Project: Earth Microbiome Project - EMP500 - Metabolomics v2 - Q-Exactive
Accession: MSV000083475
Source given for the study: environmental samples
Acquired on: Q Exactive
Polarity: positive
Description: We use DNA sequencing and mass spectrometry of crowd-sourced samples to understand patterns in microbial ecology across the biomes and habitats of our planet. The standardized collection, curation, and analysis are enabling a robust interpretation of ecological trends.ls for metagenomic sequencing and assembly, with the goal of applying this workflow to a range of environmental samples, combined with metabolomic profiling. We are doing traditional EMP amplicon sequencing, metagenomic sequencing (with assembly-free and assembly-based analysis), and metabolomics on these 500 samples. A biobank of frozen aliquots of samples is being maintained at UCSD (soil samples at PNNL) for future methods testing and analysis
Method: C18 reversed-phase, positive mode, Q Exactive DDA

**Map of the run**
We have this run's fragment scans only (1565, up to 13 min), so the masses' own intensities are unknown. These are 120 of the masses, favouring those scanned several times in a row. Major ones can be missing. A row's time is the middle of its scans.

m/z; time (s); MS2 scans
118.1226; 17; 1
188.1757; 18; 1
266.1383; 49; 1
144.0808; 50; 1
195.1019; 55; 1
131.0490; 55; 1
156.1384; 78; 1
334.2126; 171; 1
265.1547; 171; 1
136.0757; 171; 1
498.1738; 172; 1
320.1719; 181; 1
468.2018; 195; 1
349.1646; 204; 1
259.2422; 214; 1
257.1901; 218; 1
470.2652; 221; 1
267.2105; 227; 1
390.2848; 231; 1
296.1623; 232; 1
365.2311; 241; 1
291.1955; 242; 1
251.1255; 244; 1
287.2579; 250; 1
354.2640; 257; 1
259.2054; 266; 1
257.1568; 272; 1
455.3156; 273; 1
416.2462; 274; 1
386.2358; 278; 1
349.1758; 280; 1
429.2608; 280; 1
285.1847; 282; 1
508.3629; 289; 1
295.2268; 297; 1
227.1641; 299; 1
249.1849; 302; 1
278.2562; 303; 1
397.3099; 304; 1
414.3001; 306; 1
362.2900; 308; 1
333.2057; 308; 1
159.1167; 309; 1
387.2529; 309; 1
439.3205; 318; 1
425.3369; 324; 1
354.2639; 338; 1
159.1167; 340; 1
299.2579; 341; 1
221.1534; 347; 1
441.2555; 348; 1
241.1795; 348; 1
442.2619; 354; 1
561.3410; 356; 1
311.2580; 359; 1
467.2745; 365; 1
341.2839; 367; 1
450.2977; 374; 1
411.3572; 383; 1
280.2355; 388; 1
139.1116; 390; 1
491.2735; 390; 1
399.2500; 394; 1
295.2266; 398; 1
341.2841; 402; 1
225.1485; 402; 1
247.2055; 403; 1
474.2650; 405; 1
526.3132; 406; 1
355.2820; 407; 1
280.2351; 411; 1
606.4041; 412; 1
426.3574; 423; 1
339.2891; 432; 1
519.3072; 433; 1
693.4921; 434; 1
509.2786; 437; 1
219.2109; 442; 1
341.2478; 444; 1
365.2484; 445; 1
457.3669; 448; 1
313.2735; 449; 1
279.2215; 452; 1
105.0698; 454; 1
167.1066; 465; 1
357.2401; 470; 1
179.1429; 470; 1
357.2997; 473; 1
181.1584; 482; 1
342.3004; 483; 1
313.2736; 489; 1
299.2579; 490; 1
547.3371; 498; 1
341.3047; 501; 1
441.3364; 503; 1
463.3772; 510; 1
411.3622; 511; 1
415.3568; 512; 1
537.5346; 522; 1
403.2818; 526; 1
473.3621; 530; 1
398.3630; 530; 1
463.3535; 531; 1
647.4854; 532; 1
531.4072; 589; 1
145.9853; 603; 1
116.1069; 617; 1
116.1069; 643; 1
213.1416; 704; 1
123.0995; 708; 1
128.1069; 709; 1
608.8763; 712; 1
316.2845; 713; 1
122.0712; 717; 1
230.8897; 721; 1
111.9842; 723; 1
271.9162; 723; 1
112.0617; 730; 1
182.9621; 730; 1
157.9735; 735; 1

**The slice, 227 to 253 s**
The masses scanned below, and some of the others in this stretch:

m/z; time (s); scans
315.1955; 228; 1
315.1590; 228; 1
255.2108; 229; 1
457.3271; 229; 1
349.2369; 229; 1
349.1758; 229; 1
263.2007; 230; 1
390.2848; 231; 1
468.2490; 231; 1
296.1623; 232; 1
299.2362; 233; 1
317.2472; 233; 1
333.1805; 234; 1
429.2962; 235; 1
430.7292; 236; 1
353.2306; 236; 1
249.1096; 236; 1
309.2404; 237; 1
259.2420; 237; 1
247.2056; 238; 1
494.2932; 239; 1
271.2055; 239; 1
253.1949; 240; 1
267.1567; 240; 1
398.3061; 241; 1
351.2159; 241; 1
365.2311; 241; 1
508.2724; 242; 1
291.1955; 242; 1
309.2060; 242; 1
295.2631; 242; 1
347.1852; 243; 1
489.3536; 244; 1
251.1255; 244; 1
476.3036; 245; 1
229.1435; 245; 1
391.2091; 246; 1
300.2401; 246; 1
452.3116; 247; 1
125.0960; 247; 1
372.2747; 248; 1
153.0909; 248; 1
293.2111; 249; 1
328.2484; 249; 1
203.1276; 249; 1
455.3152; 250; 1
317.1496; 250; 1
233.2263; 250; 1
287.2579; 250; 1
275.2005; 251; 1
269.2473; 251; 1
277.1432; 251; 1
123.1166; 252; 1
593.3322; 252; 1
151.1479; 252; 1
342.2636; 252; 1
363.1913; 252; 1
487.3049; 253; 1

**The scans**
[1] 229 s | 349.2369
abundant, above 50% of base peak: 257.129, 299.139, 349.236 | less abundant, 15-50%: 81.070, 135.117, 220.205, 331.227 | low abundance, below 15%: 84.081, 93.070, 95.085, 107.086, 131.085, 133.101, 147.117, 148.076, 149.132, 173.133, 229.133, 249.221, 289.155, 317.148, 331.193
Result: Precursor loses H2O to 331.227. Small ions: 149.132 C11H17+, 131.085 C10H11+, 107.086 C8H11+, 95.085 C7H11+, 93.070 C7H9+, 84.081 C5H10N+, 81.070 C6H9+.

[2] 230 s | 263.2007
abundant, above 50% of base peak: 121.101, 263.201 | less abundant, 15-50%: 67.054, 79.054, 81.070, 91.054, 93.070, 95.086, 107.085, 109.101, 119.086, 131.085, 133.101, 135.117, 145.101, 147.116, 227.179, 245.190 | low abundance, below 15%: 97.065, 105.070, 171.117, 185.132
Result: Tentatively the lipid FA 17:3;O (C17H28O3, [M+H-H2O]+).
Annotated peaks: 67.054 C5H7+ | 79.054 C6H7+ | 81.070 C6H9+ | 91.054 C7H7+ | 93.070 C7H9+ | 95.086 C7H11+ | 97.065 C6H9O+ | 105.070 C8H9+ | 107.085 C8H11+ | 109.101 C8H13+ | 119.086 C9H11+ | 131.085 C10H11+ | 145.101 C11H13+ | 185.132 C14H17+ | 227.179 C17H23+ loss of 2 H2O | 245.190 C17H25O+ loss of H2O | 263.201 C17H27O2+ (precursor)

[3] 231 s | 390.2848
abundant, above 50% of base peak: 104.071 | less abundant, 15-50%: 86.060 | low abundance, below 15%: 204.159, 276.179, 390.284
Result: Ion formula probably C20H40NO6+. This ion alone may not settle the call.
Annotated peaks: 86.060 C4H8NO+ | 104.071 C4H10NO2+ | 204.159 C10H22NO3+ | 276.179 C13H26NO5+ | 390.284 C20H40NO6+ (precursor)

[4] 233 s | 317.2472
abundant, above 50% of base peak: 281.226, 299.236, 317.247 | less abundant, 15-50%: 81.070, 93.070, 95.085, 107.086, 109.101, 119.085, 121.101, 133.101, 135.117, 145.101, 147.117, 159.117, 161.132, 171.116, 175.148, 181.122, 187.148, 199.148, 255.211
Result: C21H32O2, [M+H]+: pregnenolone or an isomer (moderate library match). CC(=O)C1CCC2C3CC=C4CC(O)CCC4(C)C3CCC12C.
Annotated peaks: 81.070 C6H9+ | 93.070 C7H9+ | 95.085 C7H11+ | 107.086 C8H11+ | 109.101 C8H13+ | 119.085 C9H11+ | 145.101 C11H13+ | 159.117 C12H15+ | 161.132 C12H17+ | 171.116 C13H15+ | 175.148 C13H19+ | 187.148 C14H19+ | 199.148 C15H19+ | 255.211 C19H27+ loss of C2H6O2 | 281.226 C21H29+ loss of 2 H2O | 299.236 C21H31O+ loss of H2O | 317.247 C21H33O2+ (precursor)

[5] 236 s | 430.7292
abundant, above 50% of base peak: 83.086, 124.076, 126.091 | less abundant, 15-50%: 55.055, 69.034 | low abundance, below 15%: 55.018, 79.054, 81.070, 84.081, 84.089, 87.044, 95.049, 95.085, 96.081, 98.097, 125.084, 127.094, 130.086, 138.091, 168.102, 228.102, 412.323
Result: Small ions: 168.102 C9H14NO2+, 138.091 C8H12NO+, 130.086 C6H12NO2+, 126.091 C7H12NO+, 124.076 C7H10NO+, 98.097 C6H12N+, 96.081 C6H10N+, 95.049 C6H7O+, 87.044 C4H7O2+, 84.081 C5H10N+, 83.086 C6H11+, 81.070 C6H9+, 69.034 C4H5O+, 55.055 C4H7+, 55.018 C3H3O+.

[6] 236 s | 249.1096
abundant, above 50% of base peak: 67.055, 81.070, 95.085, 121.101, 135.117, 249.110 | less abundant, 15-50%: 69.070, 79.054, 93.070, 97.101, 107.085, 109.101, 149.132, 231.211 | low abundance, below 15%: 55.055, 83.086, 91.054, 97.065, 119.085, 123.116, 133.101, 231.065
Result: Likely formula C12H18O4 ([M+Na]+, ion C12H18NaO4+).
Annotated peaks: 55.055 C4H7+ | 67.055 C5H7+ | 69.070 C5H9+ | 79.054 C6H7+ | 81.070 C6H9+ | 83.086 C6H11+ | 91.054 C7H7+ | 93.070 C7H9+ | 95.085 C7H11+ | 97.065 C6H9O+ | 97.101 C7H13+ | 107.085 C8H11+ | 109.101 C8H13+ | 119.085 C9H11+ | 123.116 C9H15+ | 249.110 C12H18NaO4+ (precursor)

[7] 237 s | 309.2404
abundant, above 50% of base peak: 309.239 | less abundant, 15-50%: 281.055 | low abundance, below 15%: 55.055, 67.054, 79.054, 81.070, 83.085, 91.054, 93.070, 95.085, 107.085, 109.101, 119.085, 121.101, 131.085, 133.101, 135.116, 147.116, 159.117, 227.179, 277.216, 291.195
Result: Small ions: 119.085 C9H11+, 109.101 C8H13+, 107.085 C8H11+, 95.085 C7H11+, 93.070 C7H9+, 91.054 C7H7+, 83.085 C6H11+, 81.070 C6H9+, 79.054 C6H7+, 67.054 C5H7+, 55.055 C4H7+.

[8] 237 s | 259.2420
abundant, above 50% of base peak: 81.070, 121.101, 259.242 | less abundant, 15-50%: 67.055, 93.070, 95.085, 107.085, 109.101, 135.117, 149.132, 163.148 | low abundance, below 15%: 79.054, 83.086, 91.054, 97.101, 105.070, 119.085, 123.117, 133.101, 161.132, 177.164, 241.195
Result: The ion is C19H31+.
Annotated peaks: 67.055 C5H7+ | 79.054 C6H7+ | 81.070 C6H9+ | 83.086 C6H11+ | 91.054 C7H7+ | 93.070 C7H9+ | 95.085 C7H11+ | 97.101 C7H13+ | 105.070 C8H9+ | 107.085 C8H11+ | 109.101 C8H13+ | 119.085 C9H11+ | 123.117 C9H15+ | 149.132 C11H17+ | 161.132 C12H17+ loss of C7H14 | 163.148 C12H19+ loss of C7H12 | 177.164 C13H21+ loss of C6H10 | 259.242 C19H31+ (precursor)

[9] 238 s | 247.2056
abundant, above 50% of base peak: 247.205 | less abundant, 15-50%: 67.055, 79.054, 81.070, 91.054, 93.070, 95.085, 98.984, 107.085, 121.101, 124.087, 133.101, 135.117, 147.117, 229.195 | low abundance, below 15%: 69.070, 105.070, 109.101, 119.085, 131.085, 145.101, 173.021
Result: The ion is C17H27O+.
Annotated peaks: 67.055 C5H7+ | 69.070 C5H9+ | 79.054 C6H7+ | 81.070 C6H9+ | 91.054 C7H7+ | 93.070 C7H9+ | 95.085 C7H11+ | 105.070 C8H9+ | 107.085 C8H11+ | 109.101 C8H13+ | 119.085 C9H11+ | 131.085 C10H11+ | 145.101 C11H13+ | 229.195 C17H25+ loss of H2O | 247.205 C17H27O+ (precursor)

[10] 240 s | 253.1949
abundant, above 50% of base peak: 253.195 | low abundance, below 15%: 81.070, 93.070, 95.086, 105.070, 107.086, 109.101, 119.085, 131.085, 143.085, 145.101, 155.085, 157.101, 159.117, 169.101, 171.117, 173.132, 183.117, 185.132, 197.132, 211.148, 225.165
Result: The ion is C19H25+.
Annotated peaks: 81.070 C6H9+ | 93.070 C7H9+ | 95.086 C7H11+ | 105.070 C8H9+ | 107.086 C8H11+ | 109.101 C8H13+ | 119.085 C9H11+ | 131.085 C10H11+ | 143.085 C11H11+ | 145.101 C11H13+ | 155.085 C12H11+ loss of C7H14 | 157.101 C12H13+ loss of C7H12 | 159.117 C12H15+ loss of C7H10 | 169.101 C13H13+ loss of C6H12 | 171.117 C13H15+ loss of C6H10 | 173.132 C13H17+ loss of C6H8 | 183.117 C14H15+ loss of C5H10 | 185.132 C14H17+ loss of C5H8 | 197.132 C15H17+ loss of C4H8 | 211.148 C16H19+ loss of C3H6 | 253.195 C19H25+ (precursor)

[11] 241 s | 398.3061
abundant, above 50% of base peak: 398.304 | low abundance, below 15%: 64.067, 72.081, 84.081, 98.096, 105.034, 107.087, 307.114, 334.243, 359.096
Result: Ion formula probably C26H40NO2+. A better scan would help confirm this.
Annotated peaks: 72.081 C4H10N+ | 84.081 C5H10N+ | 98.096 C6H12N+ | 105.034 C7H5O+ | 398.304 C26H40NO2+ (precursor)

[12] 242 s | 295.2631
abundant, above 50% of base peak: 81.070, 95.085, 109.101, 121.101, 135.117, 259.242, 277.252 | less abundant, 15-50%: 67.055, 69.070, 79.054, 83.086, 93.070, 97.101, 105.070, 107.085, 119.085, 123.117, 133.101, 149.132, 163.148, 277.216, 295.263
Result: The ion is C19H35O2+.
Annotated peaks: 67.055 C5H7+ | 69.070 C5H9+ | 79.054 C6H7+ | 81.070 C6H9+ | 83.086 C6H11+ | 93.070 C7H9+ | 95.085 C7H11+ | 97.101 C7H13+ | 105.070 C8H9+ | 107.085 C8H11+ | 109.101 C8H13+ | 119.085 C9H11+ | 123.117 C9H15+ | 149.132 C11H17+ | 163.148 C12H19+ | 259.242 C19H31+ loss of 2 H2O | 277.252 C19H33O+ loss of H2O | 295.263 C19H35O2+ (precursor)

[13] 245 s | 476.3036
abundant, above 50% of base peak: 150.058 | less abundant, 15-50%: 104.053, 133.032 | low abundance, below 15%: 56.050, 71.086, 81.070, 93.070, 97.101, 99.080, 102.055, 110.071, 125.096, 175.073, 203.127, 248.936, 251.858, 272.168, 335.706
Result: Candidate ion formulas, none certain: C24H46NO6S+, score 0.83. Assuming C24H46NO6S+: assigned ions: 272.168 C14H26NO2S+, 203.127 C10H19O4+, 150.058 C5H12NO2S+, 133.032 C5H9O2S+, 125.096 C8H13O+, 104.053 C4H10NS+, 102.055 C4H8NO2+, 99.080 C6H11O+, 97.101 C7H13+, 71.086 C5H11+, 56.050 C3H6N+.

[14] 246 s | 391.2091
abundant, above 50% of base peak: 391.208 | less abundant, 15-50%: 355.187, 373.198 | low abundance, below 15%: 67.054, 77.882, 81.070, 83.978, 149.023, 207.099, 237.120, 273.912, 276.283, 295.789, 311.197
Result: Likely formula C20H32O6 ([M+Na]+, ion C20H32NaO6+).
Annotated peaks: 67.054 C5H7+ | 81.070 C6H9+ | 149.023 C8H5O3+ | 207.099 C10H16NaO3+ | 311.197 C19H28NaO2+ loss of CH4O4 | 373.198 C20H30NaO5+ loss of H2O | 391.208 C20H32NaO6+ (precursor)

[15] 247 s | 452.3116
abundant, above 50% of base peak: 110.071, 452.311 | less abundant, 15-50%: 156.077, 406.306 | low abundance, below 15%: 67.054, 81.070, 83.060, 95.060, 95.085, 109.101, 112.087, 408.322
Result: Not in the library, but it fragments like FA 14:1 amide of histidine offset by +88.0524 = +C4H8O2. Formula C24H41N3O5, [M+H]+. The scaffold is a hypothesis.
Annotated peaks: 83.060 C4H7N2+ | 95.060 C5H7N2+ | 95.085 C7H11+ | 110.071 C5H8N3+ | 156.077 C6H10N3O2+ | 406.306 C23H40N3O3+ loss of CH2O2 | 452.311 C24H42N3O5+ (precursor)

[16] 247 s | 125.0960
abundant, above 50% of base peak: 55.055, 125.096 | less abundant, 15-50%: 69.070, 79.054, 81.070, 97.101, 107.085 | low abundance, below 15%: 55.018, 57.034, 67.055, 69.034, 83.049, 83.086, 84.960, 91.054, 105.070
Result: The ion is C8H13O+.
Annotated peaks: 55.018 C3H3O+ loss of C5H10 | 55.055 C4H7+ loss of C4H6O | 67.055 C5H7+ loss of C3H6O | 69.034 C4H5O+ loss of C4H8 | 69.070 C5H9+ loss of C3H4O | 79.054 C6H7+ loss of C2H6O | 81.070 C6H9+ loss of C2H4O | 83.049 C5H7O+ loss of C3H6 | 83.086 C6H11+ loss of C2H2O | 91.054 C7H7+ | 97.101 C7H13+ loss of CO | 107.085 C8H11+ loss of H2O | 125.096 C8H13O+ (precursor)

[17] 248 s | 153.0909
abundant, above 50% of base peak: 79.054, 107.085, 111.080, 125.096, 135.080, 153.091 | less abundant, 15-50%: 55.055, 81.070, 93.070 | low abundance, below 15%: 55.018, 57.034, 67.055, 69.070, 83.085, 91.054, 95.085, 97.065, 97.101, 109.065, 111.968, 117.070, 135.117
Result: The ion is C9H13O2+.
Annotated peaks: 55.018 C3H3O+ loss of C6H10O | 55.055 C4H7+ loss of C5H6O2 | 57.034 C3H5O+ loss of C6H8O | 67.055 C5H7+ loss of C4H6O2 | 69.070 C5H9+ loss of C4H4O2 | 79.054 C6H7+ loss of C3H6O2 | 81.070 C6H9+ loss of C3H4O2 | 83.085 C6H11+ loss of C3H2O2 | 91.054 C7H7+ loss of C2H6O2 | 93.070 C7H9+ loss of C2H4O2 | 95.085 C7H11+ loss of C2H2O2 | 97.065 C6H9O+ loss of C3H4O | 97.101 C7H13+ loss of C2O2 | 107.085 C8H11+ loss of CH2O2 | 109.065 C7H9O+ loss of C2H4O | 111.080 C7H11O+ loss of C2H2O | 117.070 C9H9+ loss of 2 H2O | 125.096 C8H13O+ loss of CO | 135.080 C9H11O+ loss of H2O | 153.091 C9H13O2+ (precursor)

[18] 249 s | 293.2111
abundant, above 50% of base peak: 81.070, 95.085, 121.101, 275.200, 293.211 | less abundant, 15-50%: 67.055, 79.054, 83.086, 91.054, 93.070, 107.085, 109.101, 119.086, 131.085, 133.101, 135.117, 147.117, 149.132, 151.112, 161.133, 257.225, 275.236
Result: The ion is C18H29O3+.
Annotated peaks: 67.055 C5H7+ | 79.054 C6H7+ | 81.070 C6H9+ | 83.086 C6H11+ | 91.054 C7H7+ | 93.070 C7H9+ | 95.085 C7H11+ | 107.085 C8H11+ | 109.101 C8H13+ | 119.086 C9H11+ | 131.085 C10H11+ | 149.132 C11H17+ | 151.112 C10H15O+ | 161.133 C12H17+ | 275.200 C18H27O2+ loss of H2O | 293.211 C18H29O3+ (precursor)

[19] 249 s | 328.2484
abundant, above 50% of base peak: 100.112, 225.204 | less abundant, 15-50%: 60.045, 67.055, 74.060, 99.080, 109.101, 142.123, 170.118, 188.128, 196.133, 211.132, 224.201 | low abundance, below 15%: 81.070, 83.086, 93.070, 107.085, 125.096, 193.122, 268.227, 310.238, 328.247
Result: The ion is C18H34NO4+.
Annotated peaks: 60.045 C2H6NO+ | 67.055 C5H7+ | 74.060 C3H8NO+ | 81.070 C6H9+ | 83.086 C6H11+ | 93.070 C7H9+ | 99.080 C6H11O+ | 100.112 C6H14N+ | 107.085 C8H11+ | 109.101 C8H13+ | 125.096 C8H13O+ | 142.123 C8H16NO+ | 170.118 C9H16NO2+ | 188.128 C9H18NO3+ | 196.133 C11H18NO2+ | 211.132 C12H19O3+ | 224.201 C14H26NO+ | 268.227 C16H30NO2+ loss of C2H4O2 | 310.238 C18H32NO3+ loss of H2O | 328.247 C18H34NO4+ (precursor)

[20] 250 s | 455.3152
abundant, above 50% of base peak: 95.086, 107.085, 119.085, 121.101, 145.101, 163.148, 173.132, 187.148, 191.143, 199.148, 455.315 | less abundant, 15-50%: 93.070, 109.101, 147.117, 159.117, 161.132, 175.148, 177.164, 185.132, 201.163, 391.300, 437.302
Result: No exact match. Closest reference: Asiatic Acid, CC1CCC2(C(=O)O)CCC3(C)C(=CCC4C5(C)CC(O)C(O)C(C)(CO)C5CCC43C)C2C1C ([M+H-H2O]+ 471.3469), shifted by -16.0313 (-CH4). That gives C29H43O4+. The scaffold is a hypothesis.
Annotated peaks: 93.070 C7H9+ | 95.086 C7H11+ | 107.085 C8H11+ | 109.101 C8H13+ | 119.085 C9H11+ | 145.101 C11H13+ | 159.117 C12H15+ | 161.132 C12H17+ | 163.148 C12H19+ | 173.132 C13H17+ | 175.148 C13H19+ | 177.164 C13H21+ | 185.132 C14H17+ | 187.148 C14H19+ | 191.143 C13H19O+ | 199.148 C15H19+ | 201.163 C15H21+ | 391.300 C28H39O+ loss of CH2O2 + H2O | 455.315 C29H43O4+ (precursor)

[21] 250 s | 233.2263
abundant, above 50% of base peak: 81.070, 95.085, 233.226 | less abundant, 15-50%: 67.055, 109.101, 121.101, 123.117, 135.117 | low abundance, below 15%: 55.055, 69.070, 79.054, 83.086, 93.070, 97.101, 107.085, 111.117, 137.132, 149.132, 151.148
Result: The ion is C17H29+.
Annotated peaks: 55.055 C4H7+ | 67.055 C5H7+ | 69.070 C5H9+ | 79.054 C6H7+ | 81.070 C6H9+ | 83.086 C6H11+ | 93.070 C7H9+ | 95.085 C7H11+ | 97.101 C7H13+ | 107.085 C8H11+ | 109.101 C8H13+ | 123.117 C9H15+ | 137.132 C10H17+ loss of C7H12 | 149.132 C11H17+ loss of C6H12 | 151.148 C11H19+ loss of C6H10 | 233.226 C17H29+ (precursor)

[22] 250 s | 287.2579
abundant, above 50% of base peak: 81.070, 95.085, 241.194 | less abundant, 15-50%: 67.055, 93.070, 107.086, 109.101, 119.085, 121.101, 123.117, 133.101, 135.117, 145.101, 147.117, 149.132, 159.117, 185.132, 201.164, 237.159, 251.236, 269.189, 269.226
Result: The ion is C17H35O3+. This ion alone may not settle the call.
Annotated peaks: 67.055 C5H7+ | 81.070 C6H9+ | 93.070 C7H9+ | 95.085 C7H11+ | 107.086 C8H11+ | 109.101 C8H13+ | 119.085 C9H11+ | 123.117 C9H15+ | 149.132 C11H17+ | 251.236 C17H31O+ loss of 2 H2O

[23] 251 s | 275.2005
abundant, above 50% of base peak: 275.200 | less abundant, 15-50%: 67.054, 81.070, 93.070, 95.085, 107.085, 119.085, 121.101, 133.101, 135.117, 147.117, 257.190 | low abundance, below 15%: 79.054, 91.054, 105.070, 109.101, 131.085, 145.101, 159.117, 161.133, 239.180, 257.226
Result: The ion is C18H27O2+.
Annotated peaks: 67.054 C5H7+ | 79.054 C6H7+ | 81.070 C6H9+ | 91.054 C7H7+ | 93.070 C7H9+ | 95.085 C7H11+ | 105.070 C8H9+ | 107.085 C8H11+ | 109.101 C8H13+ | 119.085 C9H11+ | 131.085 C10H11+ | 145.101 C11H13+ | 159.117 C12H15+ | 161.133 C12H17+ | 239.180 C18H23+ loss of 2 H2O | 257.190 C18H25O+ loss of H2O | 275.200 C18H27O2+ (precursor)

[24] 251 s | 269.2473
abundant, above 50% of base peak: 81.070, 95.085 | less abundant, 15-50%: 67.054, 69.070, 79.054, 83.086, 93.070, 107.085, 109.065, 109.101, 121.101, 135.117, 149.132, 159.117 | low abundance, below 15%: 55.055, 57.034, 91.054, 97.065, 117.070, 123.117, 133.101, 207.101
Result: The ion is C17H33O2+.
Annotated peaks: 55.055 C4H7+ | 57.034 C3H5O+ | 67.054 C5H7+ | 69.070 C5H9+ | 79.054 C6H7+ | 81.070 C6H9+ | 83.086 C6H11+ | 91.054 C7H7+ | 93.070 C7H9+ | 95.085 C7H11+ | 97.065 C6H9O+ | 107.085 C8H11+ | 109.065 C7H9O+ | 109.101 C8H13+ | 123.117 C9H15+

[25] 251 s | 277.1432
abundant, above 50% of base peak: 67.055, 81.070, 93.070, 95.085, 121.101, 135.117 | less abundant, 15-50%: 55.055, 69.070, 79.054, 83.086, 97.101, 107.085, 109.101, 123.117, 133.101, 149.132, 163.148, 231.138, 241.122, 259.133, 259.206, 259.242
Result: Ion formula probably C16H21O4+.
Annotated peaks: 55.055 C4H7+ | 67.055 C5H7+ | 69.070 C5H9+ | 79.054 C6H7+ | 81.070 C6H9+ | 83.086 C6H11+ | 93.070 C7H9+ | 95.085 C7H11+ | 97.101 C7H13+ | 107.085 C8H11+ | 109.101 C8H13+ | 123.117 C9H15+ | 149.132 C11H17+ | 163.148 C12H19+ | 231.138 C15H19O2+ loss of CH2O2 | 241.122 C16H17O2+ loss of 2 H2O | 259.133 C16H19O3+ loss of H2O

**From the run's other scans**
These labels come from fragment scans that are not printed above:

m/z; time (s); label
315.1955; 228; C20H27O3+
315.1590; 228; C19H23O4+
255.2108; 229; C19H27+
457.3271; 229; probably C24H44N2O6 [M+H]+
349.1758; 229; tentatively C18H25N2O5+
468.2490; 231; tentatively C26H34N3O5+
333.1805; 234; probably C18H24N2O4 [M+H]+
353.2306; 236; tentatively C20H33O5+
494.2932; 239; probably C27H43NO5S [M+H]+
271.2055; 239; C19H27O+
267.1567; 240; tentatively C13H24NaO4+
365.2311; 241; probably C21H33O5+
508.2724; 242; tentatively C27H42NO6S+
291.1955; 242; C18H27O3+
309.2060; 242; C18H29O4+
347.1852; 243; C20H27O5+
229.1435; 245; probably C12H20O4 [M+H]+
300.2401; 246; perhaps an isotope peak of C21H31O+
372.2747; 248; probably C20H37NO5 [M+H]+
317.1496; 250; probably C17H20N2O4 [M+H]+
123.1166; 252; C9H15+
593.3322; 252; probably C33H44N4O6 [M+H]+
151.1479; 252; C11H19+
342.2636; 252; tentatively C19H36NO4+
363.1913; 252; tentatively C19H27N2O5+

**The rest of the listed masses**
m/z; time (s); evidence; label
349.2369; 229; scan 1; unknown
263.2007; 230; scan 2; tentatively FA 17:3;O, C17H28O3 [M+H-H2O]+
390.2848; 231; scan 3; tentatively C20H40NO6+
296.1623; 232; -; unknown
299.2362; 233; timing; probably [M+H-H2O]+ of the molecule that gives 317.2472 (tentatively pregnenolone or an isomer)
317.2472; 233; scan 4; tentatively pregnenolone or an isomer, C21H32O2 [M+H]+
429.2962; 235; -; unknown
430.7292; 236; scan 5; unknown
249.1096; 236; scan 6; probably C12H18O4 [M+Na]+
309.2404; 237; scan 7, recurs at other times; unknown (perhaps background, or a peak's tail)
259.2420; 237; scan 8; C19H31+
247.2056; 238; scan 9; C17H27O+
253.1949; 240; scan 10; C19H25+
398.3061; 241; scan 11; tentatively C26H40NO2+
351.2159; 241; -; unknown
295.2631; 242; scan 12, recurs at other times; C19H35O2+ (perhaps background, or a peak's tail)
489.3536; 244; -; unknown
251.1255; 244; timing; probably [M+Na]+ of the molecule that gives 229.1435 (C12H20O4)
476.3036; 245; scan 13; unknown
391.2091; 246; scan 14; probably C20H32O6 [M+Na]+
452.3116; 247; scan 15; probably C24H41N3O5 [M+H]+
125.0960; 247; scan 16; C8H13O+
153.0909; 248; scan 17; C9H13O2+
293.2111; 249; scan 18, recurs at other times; C18H29O3+ (perhaps background, or a peak's tail)
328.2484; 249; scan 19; C18H34NO4+
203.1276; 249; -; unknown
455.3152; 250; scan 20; C29H43O4+
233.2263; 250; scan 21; C17H29+
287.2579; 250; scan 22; probably C17H35O3+
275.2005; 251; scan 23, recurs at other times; C18H27O2+ (perhaps background, or a peak's tail)
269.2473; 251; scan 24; C17H33O2+
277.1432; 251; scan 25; tentatively C16H21O4+
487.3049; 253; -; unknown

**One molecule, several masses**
- At 233 s, 2 masses probably come from one molecule, tentatively pregnenolone or an isomer (C21H32O2): 317.2472 [M+H]+ and 299.2362 [M+H-H2O]+.
- At 245 s, 2 masses probably come from one molecule, C12H20O4: 229.1435 [M+H]+ and 251.1255 [M+Na]+.